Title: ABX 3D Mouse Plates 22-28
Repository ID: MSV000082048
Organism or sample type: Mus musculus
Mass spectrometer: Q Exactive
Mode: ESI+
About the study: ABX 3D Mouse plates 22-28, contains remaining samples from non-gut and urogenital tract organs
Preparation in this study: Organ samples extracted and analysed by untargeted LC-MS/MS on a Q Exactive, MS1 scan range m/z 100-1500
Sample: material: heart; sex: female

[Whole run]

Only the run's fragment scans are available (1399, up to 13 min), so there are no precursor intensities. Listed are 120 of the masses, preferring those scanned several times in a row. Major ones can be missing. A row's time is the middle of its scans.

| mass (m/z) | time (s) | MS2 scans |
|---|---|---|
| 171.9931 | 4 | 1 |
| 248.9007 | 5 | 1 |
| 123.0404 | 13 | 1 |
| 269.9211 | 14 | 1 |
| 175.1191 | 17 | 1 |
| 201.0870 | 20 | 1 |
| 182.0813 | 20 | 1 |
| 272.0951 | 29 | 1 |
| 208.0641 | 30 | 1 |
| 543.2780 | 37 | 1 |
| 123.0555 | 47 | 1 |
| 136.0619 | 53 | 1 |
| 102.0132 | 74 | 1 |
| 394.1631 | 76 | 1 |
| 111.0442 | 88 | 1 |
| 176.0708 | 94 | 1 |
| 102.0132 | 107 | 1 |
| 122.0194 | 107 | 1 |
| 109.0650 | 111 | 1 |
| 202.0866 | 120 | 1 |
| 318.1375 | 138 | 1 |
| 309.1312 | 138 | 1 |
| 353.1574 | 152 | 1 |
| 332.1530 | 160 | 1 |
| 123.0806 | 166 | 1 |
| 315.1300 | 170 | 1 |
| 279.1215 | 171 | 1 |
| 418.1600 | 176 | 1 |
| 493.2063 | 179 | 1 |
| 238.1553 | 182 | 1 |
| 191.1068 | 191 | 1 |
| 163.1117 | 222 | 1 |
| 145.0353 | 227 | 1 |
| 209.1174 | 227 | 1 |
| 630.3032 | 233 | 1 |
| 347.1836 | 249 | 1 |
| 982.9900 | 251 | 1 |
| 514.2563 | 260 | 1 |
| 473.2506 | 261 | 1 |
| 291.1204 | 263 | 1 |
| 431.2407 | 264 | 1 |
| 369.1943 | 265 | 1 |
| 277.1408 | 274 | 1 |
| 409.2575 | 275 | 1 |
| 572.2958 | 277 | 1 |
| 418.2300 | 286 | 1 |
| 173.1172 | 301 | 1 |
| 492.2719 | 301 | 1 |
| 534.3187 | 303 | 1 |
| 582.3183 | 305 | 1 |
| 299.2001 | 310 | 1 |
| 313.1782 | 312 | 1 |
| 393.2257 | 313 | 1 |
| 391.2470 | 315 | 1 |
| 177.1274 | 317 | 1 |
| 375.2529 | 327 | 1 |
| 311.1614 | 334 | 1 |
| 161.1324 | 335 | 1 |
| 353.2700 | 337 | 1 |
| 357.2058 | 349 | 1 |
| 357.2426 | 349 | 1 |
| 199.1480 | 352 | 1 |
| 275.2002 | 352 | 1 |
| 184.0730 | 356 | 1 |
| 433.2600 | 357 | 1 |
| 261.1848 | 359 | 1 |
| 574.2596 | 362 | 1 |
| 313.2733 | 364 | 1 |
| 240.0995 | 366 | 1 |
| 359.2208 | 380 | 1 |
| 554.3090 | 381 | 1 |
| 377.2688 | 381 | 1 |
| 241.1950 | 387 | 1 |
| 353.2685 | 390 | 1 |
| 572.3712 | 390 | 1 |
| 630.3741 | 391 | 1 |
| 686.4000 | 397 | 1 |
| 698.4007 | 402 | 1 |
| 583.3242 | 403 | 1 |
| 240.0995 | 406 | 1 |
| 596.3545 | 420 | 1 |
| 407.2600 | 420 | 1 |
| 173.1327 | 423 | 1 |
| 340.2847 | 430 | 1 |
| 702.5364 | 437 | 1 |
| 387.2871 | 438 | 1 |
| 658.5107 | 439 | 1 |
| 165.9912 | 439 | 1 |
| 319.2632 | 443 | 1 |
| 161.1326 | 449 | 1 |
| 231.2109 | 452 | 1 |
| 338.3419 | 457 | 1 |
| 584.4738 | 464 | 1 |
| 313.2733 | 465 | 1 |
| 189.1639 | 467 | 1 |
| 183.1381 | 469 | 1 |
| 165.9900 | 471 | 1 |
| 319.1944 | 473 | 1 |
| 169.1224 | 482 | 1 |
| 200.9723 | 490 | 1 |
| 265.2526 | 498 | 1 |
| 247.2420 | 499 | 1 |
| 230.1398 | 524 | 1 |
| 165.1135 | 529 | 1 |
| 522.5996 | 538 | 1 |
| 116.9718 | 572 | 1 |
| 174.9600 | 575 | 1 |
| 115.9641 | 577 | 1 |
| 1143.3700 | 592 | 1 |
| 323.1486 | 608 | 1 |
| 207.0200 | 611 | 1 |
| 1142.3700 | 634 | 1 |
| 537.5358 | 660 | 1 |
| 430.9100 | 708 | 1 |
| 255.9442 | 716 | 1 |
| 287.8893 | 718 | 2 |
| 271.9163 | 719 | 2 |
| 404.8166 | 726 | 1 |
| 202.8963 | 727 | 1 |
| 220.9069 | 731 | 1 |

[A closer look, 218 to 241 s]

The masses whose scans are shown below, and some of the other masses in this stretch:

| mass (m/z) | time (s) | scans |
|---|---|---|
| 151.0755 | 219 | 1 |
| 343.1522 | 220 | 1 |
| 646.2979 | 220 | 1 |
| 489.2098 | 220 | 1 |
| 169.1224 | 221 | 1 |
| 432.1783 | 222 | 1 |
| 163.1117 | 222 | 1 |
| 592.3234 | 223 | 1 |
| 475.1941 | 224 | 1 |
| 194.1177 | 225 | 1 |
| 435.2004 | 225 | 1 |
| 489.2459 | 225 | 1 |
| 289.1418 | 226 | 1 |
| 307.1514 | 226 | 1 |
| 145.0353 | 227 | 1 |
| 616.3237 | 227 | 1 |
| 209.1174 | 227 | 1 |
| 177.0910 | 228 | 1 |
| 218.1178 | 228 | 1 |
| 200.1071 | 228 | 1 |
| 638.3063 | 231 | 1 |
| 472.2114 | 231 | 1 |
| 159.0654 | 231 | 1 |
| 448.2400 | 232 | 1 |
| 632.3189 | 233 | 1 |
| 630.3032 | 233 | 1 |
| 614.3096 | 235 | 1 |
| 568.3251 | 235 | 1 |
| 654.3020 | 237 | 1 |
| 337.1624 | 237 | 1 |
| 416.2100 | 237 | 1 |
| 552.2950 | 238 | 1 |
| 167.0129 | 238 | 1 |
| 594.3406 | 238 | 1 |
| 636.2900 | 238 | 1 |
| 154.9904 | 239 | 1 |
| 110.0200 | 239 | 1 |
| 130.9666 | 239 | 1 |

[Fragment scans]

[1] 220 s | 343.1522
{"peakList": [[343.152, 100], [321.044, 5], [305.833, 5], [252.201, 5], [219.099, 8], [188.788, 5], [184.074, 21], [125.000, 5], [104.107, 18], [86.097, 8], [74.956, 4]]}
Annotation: By mass alone: 104.107 C5H14NO+, 86.097 C5H12N+. Often a marker: 104.107 (choline); isomers are possible. Formula: undetermined. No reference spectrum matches.

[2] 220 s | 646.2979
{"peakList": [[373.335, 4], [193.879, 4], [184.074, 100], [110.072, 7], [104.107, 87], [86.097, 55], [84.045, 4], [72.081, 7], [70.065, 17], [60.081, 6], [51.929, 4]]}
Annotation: By mass alone: 104.107 C5H14NO+, 86.097 C5H12N+, 72.081 C4H10N+, 70.065 C4H8N+, 60.081 C3H10N+. Often a marker: 104.107 (choline), 70.065 (proline immonium); isomers are possible. Candidate ion formulas, none certain: C35H45NNaO9+, score 0.14. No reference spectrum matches.

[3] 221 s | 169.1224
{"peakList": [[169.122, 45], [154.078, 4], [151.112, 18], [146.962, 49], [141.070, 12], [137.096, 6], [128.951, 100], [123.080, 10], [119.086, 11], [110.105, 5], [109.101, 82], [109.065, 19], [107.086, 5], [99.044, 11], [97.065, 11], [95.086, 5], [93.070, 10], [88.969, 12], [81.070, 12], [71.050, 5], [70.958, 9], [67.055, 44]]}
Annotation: Ion formula C10H17O2+; adduct and structure open. (p = 0.99).
Peak assignments: 67.055: C5H7+; 71.050: C4H7O+; 81.070: C6H9+; 93.070: C7H9+; 95.086: C7H11+; 97.065: C6H9O+; 99.044: C5H7O2+; 107.086: C8H11+; 109.065: C7H9O+; 109.101: C8H13+; 119.086: C9H11+; 123.080: C8H11O+; 137.096: C9H13O+; 151.112: C10H15O+; 169.122: precursor

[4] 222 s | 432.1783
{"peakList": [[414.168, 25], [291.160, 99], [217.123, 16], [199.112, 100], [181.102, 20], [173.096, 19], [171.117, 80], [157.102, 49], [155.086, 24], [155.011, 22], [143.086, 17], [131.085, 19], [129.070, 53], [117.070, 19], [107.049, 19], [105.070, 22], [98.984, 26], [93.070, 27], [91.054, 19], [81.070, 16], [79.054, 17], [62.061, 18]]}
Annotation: Neutral losses: H2O to 414.168, C2H8NO4P to 291.160. Candidate ion formulas, none certain: C19H31NO8P+, score 0.81; C24H27NNaO5+, score 0.11. If C19H31NO8P+: assigned ions: 414.168 C19H29NO7P+, 291.160 C17H23O4+, 217.123 C14H17O2+, 199.112 C14H15O+, 181.102 C14H13+, 173.096 C12H13O+, 171.117 C13H15+, 157.102 C12H13+, 155.086 C12H11+, 155.011 C3H8O5P+, 143.086 C11H11+, 131.085 C10H11+, 129.070 C10H9+, 117.070 C9H9+, 107.049 C7H7O+, 105.070 C8H9+, 98.984 H4O4P+, 93.070 C7H9+, 91.054 C7H7+, 81.070 C6H9+, 79.054 C6H7+, 62.061 C2H8NO+. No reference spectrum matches.

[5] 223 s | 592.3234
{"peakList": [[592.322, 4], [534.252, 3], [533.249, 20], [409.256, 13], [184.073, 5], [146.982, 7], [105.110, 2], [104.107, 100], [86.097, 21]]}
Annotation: Best ion formula, uncertain: C26H52NNaO10P+. (p = 0.69). Likely class: Glycerophospholipids.
Peak assignments: 86.097: C5H12N+; 104.107: C5H14NO+; 146.982: C2H5NaO4P+; 409.256: C21H38NaO6+; 533.249: C23H43NaO10P+; 592.322: precursor

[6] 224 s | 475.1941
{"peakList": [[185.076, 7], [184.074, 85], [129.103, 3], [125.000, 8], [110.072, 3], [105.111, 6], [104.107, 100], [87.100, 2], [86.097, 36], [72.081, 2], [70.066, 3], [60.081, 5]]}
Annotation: By mass alone: 104.107 C5H14NO+, 86.097 C5H12N+. Often a marker: 104.107 (choline); isomers are possible. Formula: undetermined. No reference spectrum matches.

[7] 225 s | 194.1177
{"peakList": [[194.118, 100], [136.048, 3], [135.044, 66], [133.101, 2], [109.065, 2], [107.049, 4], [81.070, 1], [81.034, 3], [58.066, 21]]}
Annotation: Tentatively (4-carboxyphenyl)methyl-trimethylazanium, C[N+](C)(C)Cc1ccc(C(=O)O)cc1 (C11H16NO2, [M]+). (p = 0.57).
Peak assignments: 58.066: C3H8N+; 81.034: C5H5O+; 107.049: C7H7O+; 135.044: C8H7O2+; 194.118: precursor
Ranked candidates for C11H16NO2 [M]+: (4-carboxyphenyl)methyl-trimethylazanium, C[N+](C)(C)Cc1ccc(C(=O)O)cc1: 57%; (3-carboxyphenyl)methyl-trimethylazanium, C[N+](C)(C)Cc1cccc(C(=O)O)c1: 6%; none of these: 37%

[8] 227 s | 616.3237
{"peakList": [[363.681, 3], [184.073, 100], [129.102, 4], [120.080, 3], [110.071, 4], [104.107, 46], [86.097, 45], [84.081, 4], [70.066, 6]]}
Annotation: A weak lead: LPC 22:6;O3, C30H50NO10P, [M+H]+. (p = 0.64).
Peak assignments: 70.066: C4H8N+; 86.097: C5H12N+; 104.107: C5H14NO+; 184.073: C5H15NO4P+

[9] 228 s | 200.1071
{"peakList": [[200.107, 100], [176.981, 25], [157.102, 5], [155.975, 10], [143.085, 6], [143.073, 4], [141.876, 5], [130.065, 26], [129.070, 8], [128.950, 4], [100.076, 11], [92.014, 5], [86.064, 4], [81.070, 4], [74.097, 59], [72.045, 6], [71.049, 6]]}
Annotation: Ion formula C13H14NO+; adduct and structure open. A better scan would help confirm this.

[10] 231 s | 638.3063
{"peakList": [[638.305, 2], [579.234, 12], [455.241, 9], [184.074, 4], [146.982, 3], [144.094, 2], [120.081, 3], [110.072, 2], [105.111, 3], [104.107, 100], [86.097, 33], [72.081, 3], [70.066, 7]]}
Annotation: Appears at about the same time as scan 8, and together they fit one molecule, C30H50NO10P, as [M+H]+ there and [M+Na]+ here. A weak lead: LPC 22:6;O3, C30H50NO10P, [M+Na]+. Another ion of the same compound would help confirm this. (p = 0.61).
Peak assignments: 70.066: C4H8N+; 86.097: C5H12N+; 104.107: C5H14NO+; 579.234: C27H41NaO10P+; 638.305: precursor

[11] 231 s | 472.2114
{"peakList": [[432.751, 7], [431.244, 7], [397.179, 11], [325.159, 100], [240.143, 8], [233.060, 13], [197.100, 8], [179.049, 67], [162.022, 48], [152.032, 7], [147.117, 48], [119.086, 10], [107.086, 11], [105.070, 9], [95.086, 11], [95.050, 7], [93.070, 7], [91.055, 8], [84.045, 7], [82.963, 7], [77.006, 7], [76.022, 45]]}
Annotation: Likely formula C21H33N3O7S ([M+H]+, ion C21H34N3O7S+). (p = 0.89).
Peak assignments: 76.022: C2H6NS+; 77.006: C2H5OS+; 84.045: C4H6NO+; 91.055: C7H7+; 93.070: C7H9+; 95.050: C6H7O+; 95.086: C7H11+; 105.070: C8H9+; 107.086: C8H11+; 119.086: C9H11+; 147.117: C11H15+; 162.022: C5H8NO3S+; 197.100: C11H17OS+; 325.159: C16H25N2O3S+; 397.179: C19H29N2O5S+

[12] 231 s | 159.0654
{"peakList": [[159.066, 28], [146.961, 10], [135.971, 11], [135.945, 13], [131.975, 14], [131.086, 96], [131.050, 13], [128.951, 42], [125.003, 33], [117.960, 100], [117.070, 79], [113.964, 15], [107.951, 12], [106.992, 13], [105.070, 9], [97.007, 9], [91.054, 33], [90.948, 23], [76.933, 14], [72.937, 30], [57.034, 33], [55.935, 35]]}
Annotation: Ion formula C7H11O4+; adduct and structure open. A better scan would help confirm this. Much of the strong signal is not assigned to this ion.

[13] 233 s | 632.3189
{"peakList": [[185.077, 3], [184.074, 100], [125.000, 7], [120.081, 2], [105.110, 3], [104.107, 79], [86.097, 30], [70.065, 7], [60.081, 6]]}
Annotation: Best ion formula, uncertain: C30H51NO11P+. Another ion of the same compound would help confirm this. (p = 0.72).
Peak assignments: 60.081: C3H10N+; 70.065: C4H8N+; 86.097: C5H12N+; 104.107: C5H14NO+; 125.000: C2H6O4P+; 184.074: C5H15NO4P+

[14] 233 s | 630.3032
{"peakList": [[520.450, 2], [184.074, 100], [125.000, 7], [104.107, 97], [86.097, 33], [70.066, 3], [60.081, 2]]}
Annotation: Candidate ion formulas, none certain: C30H49NO11P+, score 0.60. Top candidate: [M+H]+ of C30H48NO11P. If C30H49NO11P+: fragments: 184.074 C5H15NO4P+, 125.000 C2H6O4P+, 104.107 C5H14NO+, 86.097 C5H12N+. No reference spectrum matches.

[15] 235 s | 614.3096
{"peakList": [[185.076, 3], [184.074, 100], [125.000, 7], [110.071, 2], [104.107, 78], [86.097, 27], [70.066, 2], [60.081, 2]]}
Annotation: Best ion formula, uncertain: C30H49NO10P+. (p = 0.90).
Peak assignments: 86.097: C5H12N+; 104.107: C5H14NO+; 125.000: C2H6O4P+; 184.074: C5H15NO4P+

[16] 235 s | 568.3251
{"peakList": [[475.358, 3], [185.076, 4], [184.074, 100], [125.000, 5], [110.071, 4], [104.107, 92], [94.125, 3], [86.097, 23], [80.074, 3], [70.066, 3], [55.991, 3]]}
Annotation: A weak lead: PC 18:1;O2, C26H50NO10P, [M+H]+. (p = 0.83).
Peak assignments: 86.097: C5H12N+; 104.107: C5H14NO+; 125.000: C2H6O4P+; 184.074: C5H15NO4P+

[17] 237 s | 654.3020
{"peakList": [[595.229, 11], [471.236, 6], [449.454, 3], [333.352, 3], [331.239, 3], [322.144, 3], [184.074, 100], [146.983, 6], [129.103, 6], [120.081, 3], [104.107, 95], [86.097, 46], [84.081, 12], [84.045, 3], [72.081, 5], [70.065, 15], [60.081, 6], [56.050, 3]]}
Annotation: Neutral losses: C3H9N to 595.229. By mass alone: 129.103 C6H13N2O+, 104.107 C5H14NO+, 86.097 C5H12N+, 84.081 C5H10N+, 70.065 C4H8N+, 60.081 C3H10N+. Often a marker: 104.107 (choline), 70.065 (proline immonium); isomers are possible. Candidate ion formulas, none certain: C34H44N3O10+, score 0.13. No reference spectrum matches.

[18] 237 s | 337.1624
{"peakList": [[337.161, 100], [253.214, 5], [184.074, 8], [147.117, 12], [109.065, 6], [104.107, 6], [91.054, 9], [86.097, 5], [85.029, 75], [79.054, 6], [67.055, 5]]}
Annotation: Best ion formula, uncertain: C16H26NaO6+. Another ion of the same compound would help confirm this. (p = 0.53).
Peak assignments: 67.055: C5H7+; 79.054: C6H7+; 85.029: C4H5O2+; 91.054: C7H7+; 109.065: C7H9O+; 147.117: C11H15+; 337.161: precursor

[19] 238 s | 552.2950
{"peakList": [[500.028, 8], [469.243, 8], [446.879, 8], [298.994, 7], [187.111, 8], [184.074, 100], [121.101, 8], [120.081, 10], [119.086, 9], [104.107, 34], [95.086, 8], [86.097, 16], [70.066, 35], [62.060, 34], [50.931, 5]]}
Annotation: By mass alone: 121.101 C9H13+, 120.081 C8H10N+, 119.086 C9H11+, 104.107 C5H14NO+, 95.086 C7H11+, 86.097 C5H12N+, 70.066 C4H8N+, 62.060 C2H8NO+. Often a marker: 104.107 (choline), 70.066 (proline immonium); isomers are possible. Candidate ion formulas, none certain: C25H47NO10P+, score 0.08. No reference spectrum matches.

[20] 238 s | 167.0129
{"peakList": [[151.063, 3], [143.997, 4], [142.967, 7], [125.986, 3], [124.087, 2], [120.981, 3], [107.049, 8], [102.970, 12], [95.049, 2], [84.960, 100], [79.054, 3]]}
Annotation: Likely calcium adduct ion: CaC5H7N2O2+. (p = 0.86)

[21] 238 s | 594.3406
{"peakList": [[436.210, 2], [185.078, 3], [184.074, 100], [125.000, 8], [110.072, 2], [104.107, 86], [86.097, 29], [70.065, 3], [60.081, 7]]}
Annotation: Best ion formula, uncertain: C28H53NO10P+. A better scan would help confirm this. (p = 0.72).
Peak assignments: 60.081: C3H10N+; 86.097: C5H12N+; 104.107: C5H14NO+; 125.000: C2H6O4P+; 184.074: C5H15NO4P+

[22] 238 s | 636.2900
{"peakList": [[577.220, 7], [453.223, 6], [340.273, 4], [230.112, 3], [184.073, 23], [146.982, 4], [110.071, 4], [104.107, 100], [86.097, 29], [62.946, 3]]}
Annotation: Best ion formula, uncertain: C30H48NNaO10P+. (p = 0.87). Likely class: Glycerophospholipids. Another ion of the same compound would help confirm this.
Peak assignments: 86.097: C5H12N+; 104.107: C5H14NO+; 146.982: C2H5NaO4P+; 577.220: C27H39NaO10P+

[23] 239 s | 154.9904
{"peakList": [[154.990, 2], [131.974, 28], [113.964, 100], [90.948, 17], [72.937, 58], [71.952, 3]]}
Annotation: Likely inorganic or metal-containing ion. (p = 0.80)

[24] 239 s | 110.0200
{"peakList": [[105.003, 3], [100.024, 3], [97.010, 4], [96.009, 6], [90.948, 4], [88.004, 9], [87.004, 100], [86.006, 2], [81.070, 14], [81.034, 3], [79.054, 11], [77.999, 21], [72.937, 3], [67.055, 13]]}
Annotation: Likely inorganic or metal-containing ion. A better scan would help confirm this. (p = 0.89)

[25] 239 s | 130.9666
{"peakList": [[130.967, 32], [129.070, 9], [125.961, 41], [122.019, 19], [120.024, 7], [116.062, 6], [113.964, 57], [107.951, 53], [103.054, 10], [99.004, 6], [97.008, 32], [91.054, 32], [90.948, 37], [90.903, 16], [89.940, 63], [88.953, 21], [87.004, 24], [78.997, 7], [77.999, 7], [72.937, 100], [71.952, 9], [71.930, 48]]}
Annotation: Likely iron adduct ion: FeC2H5NO2+. (p = 0.97)

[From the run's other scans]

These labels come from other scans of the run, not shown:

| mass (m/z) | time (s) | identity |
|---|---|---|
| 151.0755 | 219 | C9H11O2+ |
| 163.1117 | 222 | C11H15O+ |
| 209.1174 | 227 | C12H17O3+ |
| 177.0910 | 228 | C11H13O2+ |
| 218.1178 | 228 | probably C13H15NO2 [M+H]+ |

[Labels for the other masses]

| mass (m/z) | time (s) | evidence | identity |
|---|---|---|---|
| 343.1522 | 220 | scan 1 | unknown |
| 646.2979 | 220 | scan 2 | unknown |
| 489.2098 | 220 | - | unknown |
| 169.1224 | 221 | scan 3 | C10H17O2+ |
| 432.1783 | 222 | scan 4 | unknown |
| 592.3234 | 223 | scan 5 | tentatively C26H52NNaO10P+ |
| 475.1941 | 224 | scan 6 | unknown |
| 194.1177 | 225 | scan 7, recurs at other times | tentatively (4-carboxyphenyl)methyl-trimethylazanium, C11H16NO2 [M]+, usually a lab contaminant (perhaps background, or a peak's tail) |
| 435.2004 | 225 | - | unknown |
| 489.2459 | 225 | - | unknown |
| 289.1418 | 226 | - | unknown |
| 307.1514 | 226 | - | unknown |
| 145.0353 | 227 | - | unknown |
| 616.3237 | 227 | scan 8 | tentatively LPC 22:6;O3, C30H50NO10P [M+H]+ |
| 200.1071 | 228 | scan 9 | probably C13H14NO+ |
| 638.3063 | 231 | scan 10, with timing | probably [M+Na]+ of the molecule that gives 616.3237 (tentatively LPC 22:6;O3) |
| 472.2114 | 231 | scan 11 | probably C21H33N3O7S [M+H]+ |
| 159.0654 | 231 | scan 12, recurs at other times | probably C7H11O4+ (the spectrum may be mixed) (perhaps background, or a peak's tail) |
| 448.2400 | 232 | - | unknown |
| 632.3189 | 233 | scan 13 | tentatively C30H51NO11P+ |
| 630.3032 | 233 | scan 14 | unknown |
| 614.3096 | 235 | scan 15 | tentatively C30H49NO10P+ |
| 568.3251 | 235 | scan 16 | tentatively PC 18:1;O2, C26H50NO10P [M+H]+ |
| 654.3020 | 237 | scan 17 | unknown |
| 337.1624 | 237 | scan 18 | tentatively C16H26NaO6+ |
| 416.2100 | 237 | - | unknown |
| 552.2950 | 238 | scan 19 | unknown |
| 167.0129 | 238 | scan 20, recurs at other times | probably a calcium adduct ion (perhaps background, or a peak's tail) |
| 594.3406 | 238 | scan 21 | tentatively C28H53NO10P+ |
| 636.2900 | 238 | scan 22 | tentatively C30H48NNaO10P+ |
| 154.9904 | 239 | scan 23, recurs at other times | probably an inorganic or metal-containing ion (perhaps background, or a peak's tail) |
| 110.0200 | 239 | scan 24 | probably an inorganic or metal-containing ion |
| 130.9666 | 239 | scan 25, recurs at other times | probably an iron adduct ion (perhaps background, or a peak's tail) |

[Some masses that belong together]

- At 227 s, 2 masses probably come from one molecule, tentatively LPC 22:6;O3 (C30H50NO10P): 616.3237 [M+H]+ and 638.3063 [M+Na]+.